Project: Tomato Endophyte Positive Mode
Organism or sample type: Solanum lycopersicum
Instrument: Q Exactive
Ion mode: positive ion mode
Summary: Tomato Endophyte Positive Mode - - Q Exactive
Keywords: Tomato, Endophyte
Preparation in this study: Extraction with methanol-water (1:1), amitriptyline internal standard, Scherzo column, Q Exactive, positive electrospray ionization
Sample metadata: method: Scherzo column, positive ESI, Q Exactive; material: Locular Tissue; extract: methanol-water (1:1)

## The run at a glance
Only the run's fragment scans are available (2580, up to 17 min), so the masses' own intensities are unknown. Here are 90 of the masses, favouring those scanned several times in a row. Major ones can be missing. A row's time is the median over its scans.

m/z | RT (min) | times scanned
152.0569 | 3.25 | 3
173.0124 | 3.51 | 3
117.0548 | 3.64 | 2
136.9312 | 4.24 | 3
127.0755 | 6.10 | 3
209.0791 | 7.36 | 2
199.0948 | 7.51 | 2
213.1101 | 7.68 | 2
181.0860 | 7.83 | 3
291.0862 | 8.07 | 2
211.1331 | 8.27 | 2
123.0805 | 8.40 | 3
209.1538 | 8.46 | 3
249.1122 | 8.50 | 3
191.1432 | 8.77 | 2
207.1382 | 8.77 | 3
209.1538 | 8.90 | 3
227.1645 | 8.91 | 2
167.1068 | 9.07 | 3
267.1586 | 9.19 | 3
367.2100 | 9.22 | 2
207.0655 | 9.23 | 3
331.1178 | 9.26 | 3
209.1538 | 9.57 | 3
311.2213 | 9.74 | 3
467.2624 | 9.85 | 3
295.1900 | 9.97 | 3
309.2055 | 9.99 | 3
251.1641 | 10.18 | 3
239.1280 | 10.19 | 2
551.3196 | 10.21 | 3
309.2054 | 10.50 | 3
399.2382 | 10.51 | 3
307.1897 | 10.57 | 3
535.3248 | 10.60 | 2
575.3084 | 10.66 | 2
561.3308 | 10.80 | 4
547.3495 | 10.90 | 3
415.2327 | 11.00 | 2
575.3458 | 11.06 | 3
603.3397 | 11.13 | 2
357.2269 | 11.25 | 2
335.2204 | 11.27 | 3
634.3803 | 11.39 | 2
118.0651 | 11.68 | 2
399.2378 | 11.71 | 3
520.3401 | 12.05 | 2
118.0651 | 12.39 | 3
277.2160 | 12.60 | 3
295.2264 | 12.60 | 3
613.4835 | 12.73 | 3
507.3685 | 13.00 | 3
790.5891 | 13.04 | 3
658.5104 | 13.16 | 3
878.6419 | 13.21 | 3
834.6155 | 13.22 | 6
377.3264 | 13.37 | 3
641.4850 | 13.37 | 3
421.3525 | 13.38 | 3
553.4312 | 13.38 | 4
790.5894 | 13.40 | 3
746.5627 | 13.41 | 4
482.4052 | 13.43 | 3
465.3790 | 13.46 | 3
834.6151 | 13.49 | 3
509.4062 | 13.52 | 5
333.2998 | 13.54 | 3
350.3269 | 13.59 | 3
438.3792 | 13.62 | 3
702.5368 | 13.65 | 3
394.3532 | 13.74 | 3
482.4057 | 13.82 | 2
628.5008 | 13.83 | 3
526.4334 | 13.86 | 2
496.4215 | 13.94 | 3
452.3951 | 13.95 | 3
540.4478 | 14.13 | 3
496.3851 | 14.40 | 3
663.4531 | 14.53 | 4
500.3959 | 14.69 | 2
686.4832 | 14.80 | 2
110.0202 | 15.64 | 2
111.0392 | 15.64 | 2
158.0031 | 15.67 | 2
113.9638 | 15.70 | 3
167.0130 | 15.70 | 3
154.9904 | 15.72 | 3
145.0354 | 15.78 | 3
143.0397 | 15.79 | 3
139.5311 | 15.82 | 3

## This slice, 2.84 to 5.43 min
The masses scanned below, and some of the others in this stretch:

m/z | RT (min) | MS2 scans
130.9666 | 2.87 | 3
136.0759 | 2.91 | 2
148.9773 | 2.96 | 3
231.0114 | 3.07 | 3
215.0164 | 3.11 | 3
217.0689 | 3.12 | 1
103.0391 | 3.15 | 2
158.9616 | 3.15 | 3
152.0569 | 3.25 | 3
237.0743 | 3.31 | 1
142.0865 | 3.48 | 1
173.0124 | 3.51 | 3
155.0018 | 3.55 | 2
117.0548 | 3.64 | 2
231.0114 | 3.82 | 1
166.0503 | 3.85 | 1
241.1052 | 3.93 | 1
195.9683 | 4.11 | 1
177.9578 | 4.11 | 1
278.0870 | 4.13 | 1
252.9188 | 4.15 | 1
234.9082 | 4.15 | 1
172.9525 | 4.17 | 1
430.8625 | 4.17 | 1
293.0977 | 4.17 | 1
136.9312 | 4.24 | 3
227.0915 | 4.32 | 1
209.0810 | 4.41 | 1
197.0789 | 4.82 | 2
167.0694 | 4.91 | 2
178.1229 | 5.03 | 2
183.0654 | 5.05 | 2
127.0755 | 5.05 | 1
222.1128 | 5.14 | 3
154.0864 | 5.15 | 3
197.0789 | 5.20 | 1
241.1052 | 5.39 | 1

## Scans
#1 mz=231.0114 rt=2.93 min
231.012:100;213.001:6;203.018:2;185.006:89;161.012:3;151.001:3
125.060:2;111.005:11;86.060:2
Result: Tentatively Hydroxycitric acid, O=C(O)CC(O)(C(=O)O)C(O)C(=O)O (C6H8O8, [M+Na]+). Class: Carboxylic acids and derivatives.
Peaks: 231.012 = C6H8NaO8+ precursor | 213.001 = C6H6NaO7+ (loss of H2O) | 185.006 = C5H6NaO6+ (loss of CH2O2) | 111.005 = C3H4NaO3+
Structure candidates for C6H8O8 [M+Na]+, most likely first: Hydroxycitric acid, O=C(O)CC(O)(C(=O)O)C(O)C(=O)O (0.60) | (2,3-diformyloxy-2,3-dihydroxypropyl) formate, O=COCC(O)(OC=O)C(O)OC=O (0.04) | not listed (0.36)

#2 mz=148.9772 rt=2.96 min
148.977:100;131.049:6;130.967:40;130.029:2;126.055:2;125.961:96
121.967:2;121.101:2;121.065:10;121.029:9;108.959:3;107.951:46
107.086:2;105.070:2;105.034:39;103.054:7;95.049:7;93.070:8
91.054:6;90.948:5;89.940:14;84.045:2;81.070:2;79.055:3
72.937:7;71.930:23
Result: Reads as iron adduct ion (FeC2H7NO3+).

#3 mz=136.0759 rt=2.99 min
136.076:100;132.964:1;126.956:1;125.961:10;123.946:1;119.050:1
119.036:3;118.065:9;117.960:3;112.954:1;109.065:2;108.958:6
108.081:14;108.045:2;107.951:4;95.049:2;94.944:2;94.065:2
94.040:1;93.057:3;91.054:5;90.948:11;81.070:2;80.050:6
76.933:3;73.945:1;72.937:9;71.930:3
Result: Composition C8H10NO+; not identified further.

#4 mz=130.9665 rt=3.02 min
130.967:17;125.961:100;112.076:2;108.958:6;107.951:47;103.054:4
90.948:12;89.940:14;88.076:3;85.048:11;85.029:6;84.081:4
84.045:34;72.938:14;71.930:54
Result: Likely inorganic or metal-containing ion.

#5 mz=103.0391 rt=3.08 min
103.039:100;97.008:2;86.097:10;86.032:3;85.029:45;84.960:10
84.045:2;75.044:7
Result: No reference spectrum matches. No formula scored well. Losses from the precursor: H2O to 85.029, CO to 75.044. Small ions: 85.029 C4H5O2+, 75.044 C3H7O2+.

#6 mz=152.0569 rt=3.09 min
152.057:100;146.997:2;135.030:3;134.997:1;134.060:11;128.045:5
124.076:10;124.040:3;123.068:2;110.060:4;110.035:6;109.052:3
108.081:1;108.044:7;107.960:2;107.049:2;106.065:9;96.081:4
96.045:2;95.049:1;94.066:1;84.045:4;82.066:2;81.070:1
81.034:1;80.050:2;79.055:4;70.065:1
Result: Composition C5H6N5O+; not identified further.

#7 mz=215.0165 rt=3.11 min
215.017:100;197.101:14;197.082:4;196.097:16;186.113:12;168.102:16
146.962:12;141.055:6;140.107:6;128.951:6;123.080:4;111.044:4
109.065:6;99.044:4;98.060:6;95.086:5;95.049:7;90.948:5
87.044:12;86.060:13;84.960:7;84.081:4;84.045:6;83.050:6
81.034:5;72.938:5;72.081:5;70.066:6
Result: Likely inorganic or metal-containing ion. This scan alone may not settle the call.

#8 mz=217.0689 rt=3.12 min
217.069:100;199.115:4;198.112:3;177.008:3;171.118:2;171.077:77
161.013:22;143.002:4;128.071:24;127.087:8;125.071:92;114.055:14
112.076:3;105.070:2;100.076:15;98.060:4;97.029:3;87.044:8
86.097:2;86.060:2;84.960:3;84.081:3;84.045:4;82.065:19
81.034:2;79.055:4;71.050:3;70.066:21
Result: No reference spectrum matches. No formula scored well. Small ions: 171.077 C7H11N2O3+, 125.071 C6H9N2O+, 114.055 C5H8NO2+, 87.044 C4H7O2+, 82.065 C5H8N+, 70.066 C4H8N+. Often a marker: 70.066 (proline immonium); isomers are possible.

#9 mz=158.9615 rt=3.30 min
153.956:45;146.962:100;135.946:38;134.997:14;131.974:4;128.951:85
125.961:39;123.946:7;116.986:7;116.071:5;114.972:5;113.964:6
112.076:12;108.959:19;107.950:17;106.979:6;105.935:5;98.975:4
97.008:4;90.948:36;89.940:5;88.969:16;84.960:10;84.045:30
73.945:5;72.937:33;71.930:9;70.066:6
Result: Likely salt cluster ion.

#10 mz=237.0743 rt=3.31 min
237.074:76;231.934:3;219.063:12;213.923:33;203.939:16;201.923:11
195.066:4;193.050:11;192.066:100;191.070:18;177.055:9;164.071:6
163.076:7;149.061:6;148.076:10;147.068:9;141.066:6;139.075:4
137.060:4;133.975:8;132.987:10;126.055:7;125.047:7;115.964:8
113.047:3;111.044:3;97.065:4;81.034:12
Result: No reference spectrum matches. No formula scored well. Losses from the precursor: H2O to 219.063. Small ions: 141.066 C6H9N2O2+, 126.055 C6H8NO2+, 81.034 C5H5O+.

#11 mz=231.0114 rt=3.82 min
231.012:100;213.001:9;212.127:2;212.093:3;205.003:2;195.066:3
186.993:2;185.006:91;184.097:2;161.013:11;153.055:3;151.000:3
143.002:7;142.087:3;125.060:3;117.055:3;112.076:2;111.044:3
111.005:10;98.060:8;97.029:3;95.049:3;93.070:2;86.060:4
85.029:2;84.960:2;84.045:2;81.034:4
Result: Tentatively Hydroxycitric acid, O=C(O)CC(O)(C(=O)O)C(O)C(=O)O (C6H8O8, [M+Na]+). Class: Carboxylic acids and derivatives.
Peaks: 231.012 = C6H8NaO8+ precursor | 213.001 = C6H6NaO7+ (loss of H2O) | 185.006 = C5H6NaO6+ (loss of CH2O2) | 111.005 = C3H4NaO3+
Structure candidates for C6H8O8 [M+Na]+, most likely first: Hydroxycitric acid, O=C(O)CC(O)(C(=O)O)C(O)C(=O)O (0.58) | (2,3-diformyloxy-2,3-dihydroxypropyl) formate, O=COCC(O)(OC=O)C(O)OC=O (0.04) | not listed (0.38)

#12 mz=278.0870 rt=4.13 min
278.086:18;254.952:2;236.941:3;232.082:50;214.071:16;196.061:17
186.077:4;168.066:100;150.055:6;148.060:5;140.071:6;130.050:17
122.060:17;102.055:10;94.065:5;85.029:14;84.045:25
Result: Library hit: O=C(O)CCC(NC(CCC(=O)O)C(=O)O)C(=O)O; C10H15NO8; [M+H]+.
Peaks: 278.086 = C10H16NO8+ precursor | 232.082 = C9H14NO6+ (loss of CH2O2) | 214.071 = C9H12NO5+ (loss of CH2O2 + H2O) | 196.061 = C9H10NO4+ | 186.077 = C8H12NO4+ (loss of C2H4O4) | 168.066 = C8H10NO3+ | 150.055 = C8H8NO2+ | 148.060 = C5H10NO4+ (*NC(CCC(=O)O)C(=O)O) | 140.071 = C7H10NO2+ | 130.050 = C5H8NO3+ | 122.060 = C7H8NO+ | 102.055 = C4H8NO2+ | 94.065 = C6H8N+ | 85.029 = C4H5O2+ | 84.045 = C4H6NO+

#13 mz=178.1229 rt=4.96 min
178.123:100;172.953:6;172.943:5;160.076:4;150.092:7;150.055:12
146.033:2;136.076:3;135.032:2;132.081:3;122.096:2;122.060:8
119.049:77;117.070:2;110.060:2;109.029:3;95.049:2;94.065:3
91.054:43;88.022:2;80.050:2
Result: Composition C11H16NO+; not identified further.
Peaks: 178.123 = C11H16NO+ precursor | 150.092 = C9H12NO+ (loss of C2H4) | 122.060 = C7H8NO+ (loss of C4H8) | 119.049 = C8H7O+ (loss of C3H9N) | 91.054 = C7H7+ (loss of C4H9NO)

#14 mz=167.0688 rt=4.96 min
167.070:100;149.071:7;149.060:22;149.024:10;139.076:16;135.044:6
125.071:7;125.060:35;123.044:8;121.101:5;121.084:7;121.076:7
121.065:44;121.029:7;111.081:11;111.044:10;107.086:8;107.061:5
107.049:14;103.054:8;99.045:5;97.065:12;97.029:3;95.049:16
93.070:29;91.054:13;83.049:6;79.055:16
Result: Composition C9H11O3+; not identified further.
Peaks: 167.070 = C9H11O3+ precursor | 149.060 = C9H9O2+ (loss of H2O) | 139.076 = C8H11O2+ (loss of CO) | 135.044 = C8H7O2+ (loss of CH4O) | 125.060 = C7H9O2+ (loss of C2H2O) | 123.044 = C7H7O2+ (loss of C2H4O) | 121.065 = C8H9O+ (loss of CH2O2) | 121.029 = C7H5O2+ (loss of C2H6O) | 111.081 = C7H11O+ (loss of C2O2) | 111.044 = C6H7O2+ (loss of C3H4O) | 107.049 = C7H7O+ (loss of C2H4O2) | 103.054 = C8H7+ (loss of CH2O2 + H2O) | 99.045 = C5H7O2+ (loss of C4H4O) | 97.065 = C6H9O+ (loss of C3H2O2) | 97.029 = C5H5O2+ (loss of C4H6O) | 95.049 = C6H7O+ (loss of C3H4O2) | 93.070 = C7H9+ (loss of C2H2O3) | 91.054 = C7H7+ (loss of C2H4O3) | 83.049 = C5H7O+ (loss of C4H4O2) | 79.055 = C6H7+ (loss of C3H4O3)

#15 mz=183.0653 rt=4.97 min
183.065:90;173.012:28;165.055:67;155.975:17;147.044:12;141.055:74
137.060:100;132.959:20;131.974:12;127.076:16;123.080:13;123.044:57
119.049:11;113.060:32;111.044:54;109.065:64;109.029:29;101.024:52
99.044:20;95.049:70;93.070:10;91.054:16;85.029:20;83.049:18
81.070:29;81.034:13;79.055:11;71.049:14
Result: Composition C9H11O4+; not identified further.
Peaks: 183.065 = C9H11O4+ precursor | 165.055 = C9H9O3+ (loss of H2O) | 147.044 = C9H7O2+ (loss of 2 H2O) | 141.055 = C7H9O3+ (loss of C2H2O) | 137.060 = C8H9O2+ (loss of CH2O2) | 127.076 = C7H11O2+ (loss of C2O2) | 123.044 = C7H7O2+ (loss of C2H4O2) | 119.049 = C8H7O+ (loss of CH2O2 + H2O) | 113.060 = C6H9O2+ (loss of C3H2O2) | 111.044 = C6H7O2+ (loss of C3H4O2) | 109.065 = C7H9O+ (loss of C2H2O3) | 109.029 = C6H5O2+ (loss of C3H6O2) | 101.024 = C4H5O3+ (loss of C5H6O) | 99.044 = C5H7O2+ (loss of C4H4O2) | 95.049 = C6H7O+ (loss of C3H4O3) | 93.070 = C7H9+ (loss of C2H2O4) | 91.054 = C7H7+ (loss of C2H4O4) | 85.029 = C4H5O2+ (loss of C5H6O2) | 83.049 = C5H7O+ | 81.070 = C6H9+ | 81.034 = C5H5O+ | 79.055 = C6H7+ | 71.049 = C4H7O+

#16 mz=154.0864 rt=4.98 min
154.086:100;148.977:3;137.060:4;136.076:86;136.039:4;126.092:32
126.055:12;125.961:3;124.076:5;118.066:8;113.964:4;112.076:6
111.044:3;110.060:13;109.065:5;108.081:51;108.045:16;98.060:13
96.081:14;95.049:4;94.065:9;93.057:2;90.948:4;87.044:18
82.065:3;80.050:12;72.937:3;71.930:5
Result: Composition C8H12NO2+; not identified further.
Peaks: 154.086 = C8H12NO2+ precursor | 137.060 = C8H9O2+ (loss of NH3) | 136.076 = C8H10NO+ (loss of H2O) | 126.092 = C7H12NO+ (loss of CO) | 126.055 = C6H8NO2+ (loss of C2H4) | 124.076 = C7H10NO+ (loss of CH2O) | 118.066 = C8H8N+ (loss of 2 H2O) | 112.076 = C6H10NO+ (loss of C2H2O) | 110.060 = C6H8NO+ (loss of C2H4O) | 109.065 = C7H9O+ (loss of CH3NO) | 108.081 = C7H10N+ (loss of CH2O2) | 108.045 = C6H6NO+ (loss of C2H6O) | 98.060 = C5H8NO+ (loss of C3H4O) | 96.081 = C6H10N+ (loss of C2H2O2) | 95.049 = C6H7O+ (loss of C2H5NO) | 94.065 = C6H8N+ (loss of C2H4O2) | 87.044 = C4H7O2+ (loss of C4H5N) | 80.050 = C5H6N+ (loss of C3H6O2)

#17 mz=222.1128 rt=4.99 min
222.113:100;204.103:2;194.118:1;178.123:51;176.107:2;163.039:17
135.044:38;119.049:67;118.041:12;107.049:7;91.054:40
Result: Composition C12H16NO3+; not identified further.
Peaks: 222.113 = C12H16NO3+ precursor | 178.123 = C11H16NO+ (loss of CO2) | 163.039 = C9H7O3+ (loss of C3H9N) | 135.044 = C8H7O2+ (loss of C4H9NO) | 119.049 = C8H7O+ | 118.041 = C8H6O+• | 107.049 = C7H7O+ | 91.054 = C7H7+

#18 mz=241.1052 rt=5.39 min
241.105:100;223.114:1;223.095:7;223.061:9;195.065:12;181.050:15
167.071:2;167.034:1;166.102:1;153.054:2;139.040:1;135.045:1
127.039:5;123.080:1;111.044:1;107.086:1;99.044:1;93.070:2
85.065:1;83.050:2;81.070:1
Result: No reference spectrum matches. No formula scored well. Losses from the precursor: H2O to 223.095. Small ions: 167.071 C9H11O3+, 99.044 C5H7O2+, 93.070 C7H9+, 85.065 C5H9O+, 83.050 C5H7O+, 81.070 C6H9+.

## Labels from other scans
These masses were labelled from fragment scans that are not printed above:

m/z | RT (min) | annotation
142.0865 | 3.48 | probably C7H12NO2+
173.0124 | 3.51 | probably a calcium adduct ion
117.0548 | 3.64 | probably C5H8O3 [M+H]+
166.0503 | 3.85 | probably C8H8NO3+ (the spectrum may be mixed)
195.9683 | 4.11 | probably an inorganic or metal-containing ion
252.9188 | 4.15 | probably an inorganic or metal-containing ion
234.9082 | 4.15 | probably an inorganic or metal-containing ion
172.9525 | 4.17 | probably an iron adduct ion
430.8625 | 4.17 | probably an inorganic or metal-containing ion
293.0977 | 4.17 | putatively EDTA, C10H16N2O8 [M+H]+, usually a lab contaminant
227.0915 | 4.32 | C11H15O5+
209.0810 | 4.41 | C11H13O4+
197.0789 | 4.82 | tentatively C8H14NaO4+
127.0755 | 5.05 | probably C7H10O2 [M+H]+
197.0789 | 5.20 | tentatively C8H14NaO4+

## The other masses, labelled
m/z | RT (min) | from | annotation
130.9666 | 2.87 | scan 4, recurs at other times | probably an inorganic or metal-containing ion (perhaps background, or a peak's tail)
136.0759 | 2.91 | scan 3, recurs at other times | probably C8H10NO+ (perhaps background, or a peak's tail)
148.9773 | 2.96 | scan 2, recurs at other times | probably an iron adduct ion (perhaps background, or a peak's tail)
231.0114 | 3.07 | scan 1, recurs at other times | tentatively Hydroxycitric acid, C6H8O8 [M+Na]+ (perhaps background, or a peak's tail)
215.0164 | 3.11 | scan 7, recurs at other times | probably an inorganic or metal-containing ion (perhaps background, or a peak's tail)
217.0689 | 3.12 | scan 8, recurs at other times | no label (perhaps background, or a peak's tail)
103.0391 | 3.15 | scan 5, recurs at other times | no label (perhaps background, or a peak's tail)
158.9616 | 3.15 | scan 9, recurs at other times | probably a salt cluster ion (perhaps background, or a peak's tail)
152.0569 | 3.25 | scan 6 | probably C5H6N5O+
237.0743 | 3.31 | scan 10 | no label
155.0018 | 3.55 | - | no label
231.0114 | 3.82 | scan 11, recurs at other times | tentatively Hydroxycitric acid, C6H8O8 [M+Na]+ (perhaps background, or a peak's tail)
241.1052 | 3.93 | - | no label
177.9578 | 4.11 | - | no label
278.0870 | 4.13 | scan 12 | putatively O=C(O)CCC(NC(CCC(=O)O)C(=O)O)C(=O)O, C10H15NO8 [M+H]+
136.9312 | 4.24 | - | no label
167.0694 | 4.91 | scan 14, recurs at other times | C9H11O3+ (perhaps background, or a peak's tail)
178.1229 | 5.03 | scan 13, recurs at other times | C11H16NO+ (perhaps background, or a peak's tail)
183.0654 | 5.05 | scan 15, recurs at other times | C9H11O4+ (perhaps background, or a peak's tail)
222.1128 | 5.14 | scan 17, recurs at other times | C12H16NO3+ (perhaps background, or a peak's tail)
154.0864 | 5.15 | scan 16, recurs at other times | C8H12NO2+ (perhaps background, or a peak's tail)
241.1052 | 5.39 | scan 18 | no label